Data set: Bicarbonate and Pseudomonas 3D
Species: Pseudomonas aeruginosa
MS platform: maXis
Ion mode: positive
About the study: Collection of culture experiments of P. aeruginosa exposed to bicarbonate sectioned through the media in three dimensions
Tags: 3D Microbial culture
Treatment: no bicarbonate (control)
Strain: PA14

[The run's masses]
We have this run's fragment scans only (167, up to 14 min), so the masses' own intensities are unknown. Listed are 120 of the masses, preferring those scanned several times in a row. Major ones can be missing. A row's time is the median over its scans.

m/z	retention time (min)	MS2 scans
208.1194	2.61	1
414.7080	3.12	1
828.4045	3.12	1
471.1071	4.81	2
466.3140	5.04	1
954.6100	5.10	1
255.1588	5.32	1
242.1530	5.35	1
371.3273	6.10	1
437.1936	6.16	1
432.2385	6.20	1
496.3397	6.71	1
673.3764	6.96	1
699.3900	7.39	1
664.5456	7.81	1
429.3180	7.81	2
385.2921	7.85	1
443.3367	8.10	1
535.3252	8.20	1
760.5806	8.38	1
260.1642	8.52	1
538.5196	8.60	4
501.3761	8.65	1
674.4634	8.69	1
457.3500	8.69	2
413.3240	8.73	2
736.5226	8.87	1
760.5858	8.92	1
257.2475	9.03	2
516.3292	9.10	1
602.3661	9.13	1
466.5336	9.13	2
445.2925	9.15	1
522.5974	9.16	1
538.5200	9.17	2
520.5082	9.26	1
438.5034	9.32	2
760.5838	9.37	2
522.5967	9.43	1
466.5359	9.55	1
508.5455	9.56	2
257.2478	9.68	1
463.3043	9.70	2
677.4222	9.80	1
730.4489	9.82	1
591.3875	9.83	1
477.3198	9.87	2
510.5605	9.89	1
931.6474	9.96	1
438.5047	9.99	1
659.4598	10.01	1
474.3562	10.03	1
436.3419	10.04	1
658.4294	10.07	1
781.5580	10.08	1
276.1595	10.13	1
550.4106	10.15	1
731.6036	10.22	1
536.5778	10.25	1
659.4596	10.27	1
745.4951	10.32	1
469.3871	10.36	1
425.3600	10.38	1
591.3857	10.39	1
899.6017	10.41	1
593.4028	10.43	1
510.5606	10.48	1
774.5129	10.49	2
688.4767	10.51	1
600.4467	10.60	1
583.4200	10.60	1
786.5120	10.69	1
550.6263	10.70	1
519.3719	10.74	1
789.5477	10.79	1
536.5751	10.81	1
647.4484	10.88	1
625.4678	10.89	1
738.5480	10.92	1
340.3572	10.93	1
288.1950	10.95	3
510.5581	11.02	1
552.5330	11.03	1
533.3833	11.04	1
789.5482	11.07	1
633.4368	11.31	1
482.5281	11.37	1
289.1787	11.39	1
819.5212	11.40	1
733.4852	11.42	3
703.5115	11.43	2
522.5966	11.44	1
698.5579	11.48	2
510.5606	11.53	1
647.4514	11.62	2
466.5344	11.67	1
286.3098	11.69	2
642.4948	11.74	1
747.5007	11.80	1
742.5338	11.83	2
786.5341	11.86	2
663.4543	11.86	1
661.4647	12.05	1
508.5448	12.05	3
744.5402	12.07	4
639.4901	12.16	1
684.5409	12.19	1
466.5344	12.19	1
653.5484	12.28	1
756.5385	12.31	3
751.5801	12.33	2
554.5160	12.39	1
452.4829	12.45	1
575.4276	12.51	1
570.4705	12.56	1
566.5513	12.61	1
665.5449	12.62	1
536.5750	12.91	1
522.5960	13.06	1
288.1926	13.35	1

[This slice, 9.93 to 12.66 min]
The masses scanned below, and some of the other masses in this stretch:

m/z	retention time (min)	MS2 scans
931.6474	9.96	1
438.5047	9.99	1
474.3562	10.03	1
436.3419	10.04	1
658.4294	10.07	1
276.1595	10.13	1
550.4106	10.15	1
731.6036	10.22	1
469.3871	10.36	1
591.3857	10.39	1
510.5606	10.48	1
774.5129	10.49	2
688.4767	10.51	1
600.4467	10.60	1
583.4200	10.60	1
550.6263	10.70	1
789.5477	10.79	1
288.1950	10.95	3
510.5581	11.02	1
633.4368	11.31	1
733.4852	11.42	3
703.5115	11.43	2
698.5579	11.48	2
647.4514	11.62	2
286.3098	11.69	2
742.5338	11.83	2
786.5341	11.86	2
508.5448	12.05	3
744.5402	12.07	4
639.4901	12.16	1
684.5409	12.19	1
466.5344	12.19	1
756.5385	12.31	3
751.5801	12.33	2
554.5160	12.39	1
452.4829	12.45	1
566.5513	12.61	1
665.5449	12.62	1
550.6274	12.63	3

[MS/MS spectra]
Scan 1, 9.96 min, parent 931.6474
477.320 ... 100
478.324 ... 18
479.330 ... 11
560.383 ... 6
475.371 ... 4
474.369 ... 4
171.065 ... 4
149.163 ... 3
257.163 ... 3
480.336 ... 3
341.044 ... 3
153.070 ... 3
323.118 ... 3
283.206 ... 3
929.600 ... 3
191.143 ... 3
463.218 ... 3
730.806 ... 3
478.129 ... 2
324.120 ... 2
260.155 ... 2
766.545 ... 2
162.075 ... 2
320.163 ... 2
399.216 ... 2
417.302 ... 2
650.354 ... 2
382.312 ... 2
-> Ion formula probably C52H92NaO12+. Estimated probability 0.66.

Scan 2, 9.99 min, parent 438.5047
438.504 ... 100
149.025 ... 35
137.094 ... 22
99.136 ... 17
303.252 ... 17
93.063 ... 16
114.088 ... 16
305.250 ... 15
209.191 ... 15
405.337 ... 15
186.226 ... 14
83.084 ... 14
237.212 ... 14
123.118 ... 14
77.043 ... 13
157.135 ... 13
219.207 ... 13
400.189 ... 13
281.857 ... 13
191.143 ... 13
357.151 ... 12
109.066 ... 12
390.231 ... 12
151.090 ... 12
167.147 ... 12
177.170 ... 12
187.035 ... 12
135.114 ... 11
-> Ion formula probably C30H64N+. A better scan would help confirm this. Some main peaks are unassigned, so the spectrum may be mixed.

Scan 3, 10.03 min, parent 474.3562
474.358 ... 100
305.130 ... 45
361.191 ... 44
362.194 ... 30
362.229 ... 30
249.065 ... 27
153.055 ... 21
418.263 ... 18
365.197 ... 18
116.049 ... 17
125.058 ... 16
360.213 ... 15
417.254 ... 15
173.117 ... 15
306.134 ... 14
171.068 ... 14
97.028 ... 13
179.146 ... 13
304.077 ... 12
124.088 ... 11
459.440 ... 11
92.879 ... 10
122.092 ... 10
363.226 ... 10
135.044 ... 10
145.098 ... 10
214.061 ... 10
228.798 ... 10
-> Ion formula probably C29H48NO4+. A better scan would help confirm this. Some main peaks are unassigned, so the spectrum may be mixed.

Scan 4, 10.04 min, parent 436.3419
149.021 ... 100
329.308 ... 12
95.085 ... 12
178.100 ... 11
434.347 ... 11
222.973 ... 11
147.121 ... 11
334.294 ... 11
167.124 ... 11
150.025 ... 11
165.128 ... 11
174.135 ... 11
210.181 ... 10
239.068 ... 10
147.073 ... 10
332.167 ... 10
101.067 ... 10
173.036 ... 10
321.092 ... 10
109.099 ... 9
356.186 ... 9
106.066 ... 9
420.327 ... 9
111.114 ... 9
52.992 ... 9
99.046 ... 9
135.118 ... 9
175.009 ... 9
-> Ion formula probably C26H46NO4+. Some main peaks are unassigned, so the spectrum may be mixed.

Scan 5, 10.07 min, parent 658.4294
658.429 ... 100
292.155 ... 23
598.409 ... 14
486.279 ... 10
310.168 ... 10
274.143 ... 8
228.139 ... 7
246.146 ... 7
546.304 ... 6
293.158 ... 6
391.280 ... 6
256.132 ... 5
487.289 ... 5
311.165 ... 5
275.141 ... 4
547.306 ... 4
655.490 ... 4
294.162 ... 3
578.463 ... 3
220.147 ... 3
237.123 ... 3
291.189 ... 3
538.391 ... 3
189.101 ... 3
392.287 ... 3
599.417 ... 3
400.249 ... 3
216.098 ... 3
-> Losses from the precursor: C2H4O2 to 598.409, HPO3 to 578.463. Ranked ion formulas (unconfirmed): C36H61NNaO8+ 0.08.

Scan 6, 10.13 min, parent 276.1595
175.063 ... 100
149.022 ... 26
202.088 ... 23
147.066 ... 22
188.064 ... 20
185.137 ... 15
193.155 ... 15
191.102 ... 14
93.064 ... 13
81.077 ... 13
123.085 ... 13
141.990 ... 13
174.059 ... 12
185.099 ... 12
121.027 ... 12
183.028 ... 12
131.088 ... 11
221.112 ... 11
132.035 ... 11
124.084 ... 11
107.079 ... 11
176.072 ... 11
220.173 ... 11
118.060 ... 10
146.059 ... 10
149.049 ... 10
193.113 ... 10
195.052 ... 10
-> Likely formula C16H21NO3 ([M+H]+, ion C16H22NO3+). Some main peaks are unassigned, so the spectrum may be mixed.

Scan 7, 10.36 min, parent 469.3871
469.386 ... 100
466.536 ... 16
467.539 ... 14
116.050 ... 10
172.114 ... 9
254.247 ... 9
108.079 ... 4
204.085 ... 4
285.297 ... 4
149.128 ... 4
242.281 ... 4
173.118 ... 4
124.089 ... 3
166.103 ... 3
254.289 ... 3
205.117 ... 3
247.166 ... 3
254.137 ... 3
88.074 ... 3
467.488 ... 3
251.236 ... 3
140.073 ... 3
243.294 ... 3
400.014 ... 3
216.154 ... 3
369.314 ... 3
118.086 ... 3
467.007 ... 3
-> Fragments with one fitting formula: 118.086 C5H12NO2+, 116.050 C8H6N+, 88.074 C4H10NO+.

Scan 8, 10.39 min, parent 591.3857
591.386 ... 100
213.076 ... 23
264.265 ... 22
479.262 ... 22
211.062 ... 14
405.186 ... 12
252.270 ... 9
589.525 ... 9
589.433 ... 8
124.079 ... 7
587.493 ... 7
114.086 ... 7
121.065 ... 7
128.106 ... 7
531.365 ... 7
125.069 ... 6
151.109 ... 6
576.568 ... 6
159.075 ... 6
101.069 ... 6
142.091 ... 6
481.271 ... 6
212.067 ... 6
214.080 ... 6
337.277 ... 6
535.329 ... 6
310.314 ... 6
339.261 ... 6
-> Losses from the precursor: C2H4O2 to 531.365. Fragments with one fitting formula: 121.065 C8H9O+.

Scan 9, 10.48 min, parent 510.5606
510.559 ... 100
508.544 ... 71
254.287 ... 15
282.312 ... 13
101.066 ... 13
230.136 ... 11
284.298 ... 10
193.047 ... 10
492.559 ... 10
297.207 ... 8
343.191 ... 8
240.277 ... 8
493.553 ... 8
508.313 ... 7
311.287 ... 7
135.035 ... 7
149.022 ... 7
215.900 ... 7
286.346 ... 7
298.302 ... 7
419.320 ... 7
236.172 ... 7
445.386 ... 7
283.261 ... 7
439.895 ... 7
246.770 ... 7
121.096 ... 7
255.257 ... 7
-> Ion formula probably C34H72NO+.

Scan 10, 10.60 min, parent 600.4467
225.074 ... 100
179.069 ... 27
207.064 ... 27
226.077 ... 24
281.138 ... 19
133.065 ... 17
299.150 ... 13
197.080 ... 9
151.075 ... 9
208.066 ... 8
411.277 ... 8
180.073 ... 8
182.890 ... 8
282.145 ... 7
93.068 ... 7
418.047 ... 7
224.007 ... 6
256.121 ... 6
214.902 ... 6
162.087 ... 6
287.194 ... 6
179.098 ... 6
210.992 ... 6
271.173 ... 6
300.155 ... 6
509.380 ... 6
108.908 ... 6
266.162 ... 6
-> Likely formula C33H58O8 ([M+NH4]+, ion C33H62NO8+). A better scan would help confirm this. Estimated probability 0.76.
Assigned peaks: 133.065 = C9H9O+; 151.075 = C9H11O2+; 179.069 = C10H11O3+; 197.080 = C10H13O4+; 207.064 = C11H11O4+; 225.074 = C11H13O5+; 281.138 = C15H21O5+; 299.150 = C15H23O6+; 509.380 = C30H53O6+ (loss of C3H9NO2)

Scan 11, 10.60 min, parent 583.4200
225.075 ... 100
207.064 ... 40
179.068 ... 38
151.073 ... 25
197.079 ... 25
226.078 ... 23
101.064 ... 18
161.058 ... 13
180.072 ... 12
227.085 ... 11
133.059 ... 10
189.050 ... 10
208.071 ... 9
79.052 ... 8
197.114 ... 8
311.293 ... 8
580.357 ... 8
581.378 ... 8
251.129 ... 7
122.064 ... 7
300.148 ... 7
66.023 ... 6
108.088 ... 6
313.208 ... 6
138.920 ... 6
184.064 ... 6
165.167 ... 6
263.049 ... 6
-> Comes out with scan 10, and the two masses fit one molecule, C33H58O8, as [M+NH4]+ there and [M+H]+ here. The ion is then C33H59O8+.

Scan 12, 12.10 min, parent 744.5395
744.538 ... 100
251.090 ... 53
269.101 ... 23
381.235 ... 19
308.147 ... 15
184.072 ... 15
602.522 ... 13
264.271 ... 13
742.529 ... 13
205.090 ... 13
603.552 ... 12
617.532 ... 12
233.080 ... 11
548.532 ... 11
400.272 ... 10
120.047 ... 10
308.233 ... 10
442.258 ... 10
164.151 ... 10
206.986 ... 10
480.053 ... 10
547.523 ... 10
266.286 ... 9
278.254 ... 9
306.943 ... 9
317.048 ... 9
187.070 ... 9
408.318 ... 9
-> Ranked ion formulas (unconfirmed): C44H74NO8+ 0.26.

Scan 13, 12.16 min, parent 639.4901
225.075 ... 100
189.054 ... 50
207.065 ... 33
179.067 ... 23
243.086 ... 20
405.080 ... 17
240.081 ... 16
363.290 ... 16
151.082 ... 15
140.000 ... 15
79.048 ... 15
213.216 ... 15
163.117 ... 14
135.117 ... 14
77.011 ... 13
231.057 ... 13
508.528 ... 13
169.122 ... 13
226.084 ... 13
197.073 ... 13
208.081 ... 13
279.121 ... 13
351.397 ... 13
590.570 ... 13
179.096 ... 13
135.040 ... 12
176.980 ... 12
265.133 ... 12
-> Fragments with one fitting formula: 135.117 C10H15+.

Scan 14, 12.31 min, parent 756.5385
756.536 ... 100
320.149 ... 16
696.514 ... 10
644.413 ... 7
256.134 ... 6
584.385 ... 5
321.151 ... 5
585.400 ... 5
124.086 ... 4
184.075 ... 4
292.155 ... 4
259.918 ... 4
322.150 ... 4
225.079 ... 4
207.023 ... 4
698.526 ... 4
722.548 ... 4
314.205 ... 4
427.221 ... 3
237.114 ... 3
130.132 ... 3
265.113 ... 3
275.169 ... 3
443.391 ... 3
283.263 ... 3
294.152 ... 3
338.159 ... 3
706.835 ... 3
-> Losses from the precursor: H2S to 722.548, C2H4O2 to 696.514.

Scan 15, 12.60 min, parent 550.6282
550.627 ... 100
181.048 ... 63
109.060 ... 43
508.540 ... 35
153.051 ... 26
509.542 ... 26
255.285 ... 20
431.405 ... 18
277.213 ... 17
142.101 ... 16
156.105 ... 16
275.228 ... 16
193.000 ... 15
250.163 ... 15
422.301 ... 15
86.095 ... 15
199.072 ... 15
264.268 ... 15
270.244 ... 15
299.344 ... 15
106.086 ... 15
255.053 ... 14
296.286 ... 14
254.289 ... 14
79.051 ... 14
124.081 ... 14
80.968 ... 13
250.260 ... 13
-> Ion formula probably C38H80N+. Some main peaks are unassigned, so the spectrum may be mixed.

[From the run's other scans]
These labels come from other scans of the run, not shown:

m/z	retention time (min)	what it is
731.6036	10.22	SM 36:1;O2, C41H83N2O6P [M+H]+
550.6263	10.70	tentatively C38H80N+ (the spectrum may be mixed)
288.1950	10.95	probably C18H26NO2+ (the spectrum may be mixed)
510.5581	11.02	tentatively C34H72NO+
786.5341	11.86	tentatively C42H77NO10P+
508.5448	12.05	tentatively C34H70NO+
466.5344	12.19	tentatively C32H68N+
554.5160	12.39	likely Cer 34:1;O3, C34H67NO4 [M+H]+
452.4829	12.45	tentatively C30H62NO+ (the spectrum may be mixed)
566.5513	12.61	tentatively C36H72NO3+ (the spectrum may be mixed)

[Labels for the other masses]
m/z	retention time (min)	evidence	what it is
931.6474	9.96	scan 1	tentatively C52H92NaO12+
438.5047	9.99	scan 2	tentatively C30H64N+ (the spectrum may be mixed)
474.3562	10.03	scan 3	tentatively C29H48NO4+ (the spectrum may be mixed)
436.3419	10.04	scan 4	tentatively C26H46NO4+ (the spectrum may be mixed)
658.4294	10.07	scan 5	unassigned
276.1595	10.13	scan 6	probably C16H21NO3 [M+H]+ (the spectrum may be mixed)
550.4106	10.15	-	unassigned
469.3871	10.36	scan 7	unassigned
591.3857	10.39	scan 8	unassigned
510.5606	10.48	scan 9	tentatively C34H72NO+
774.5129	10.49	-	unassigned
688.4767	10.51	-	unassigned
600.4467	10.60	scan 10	probably C33H58O8 [M+NH4]+
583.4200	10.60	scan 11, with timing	probably [M+H]+ of the molecule that gives 600.4467 (C33H58O8)
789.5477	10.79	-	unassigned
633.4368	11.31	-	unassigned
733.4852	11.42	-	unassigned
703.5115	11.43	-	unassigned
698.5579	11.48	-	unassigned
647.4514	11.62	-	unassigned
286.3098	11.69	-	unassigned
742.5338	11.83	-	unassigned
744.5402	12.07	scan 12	unassigned
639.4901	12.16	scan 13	unassigned
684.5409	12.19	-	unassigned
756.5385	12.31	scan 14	unassigned
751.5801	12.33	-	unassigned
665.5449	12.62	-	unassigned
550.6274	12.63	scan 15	tentatively C38H80N+ (the spectrum may be mixed)

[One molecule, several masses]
- At 10.60 min, 2 masses probably come from one molecule, C33H58O8: 600.4467 [M+NH4]+ and 583.4200 [M+H]+.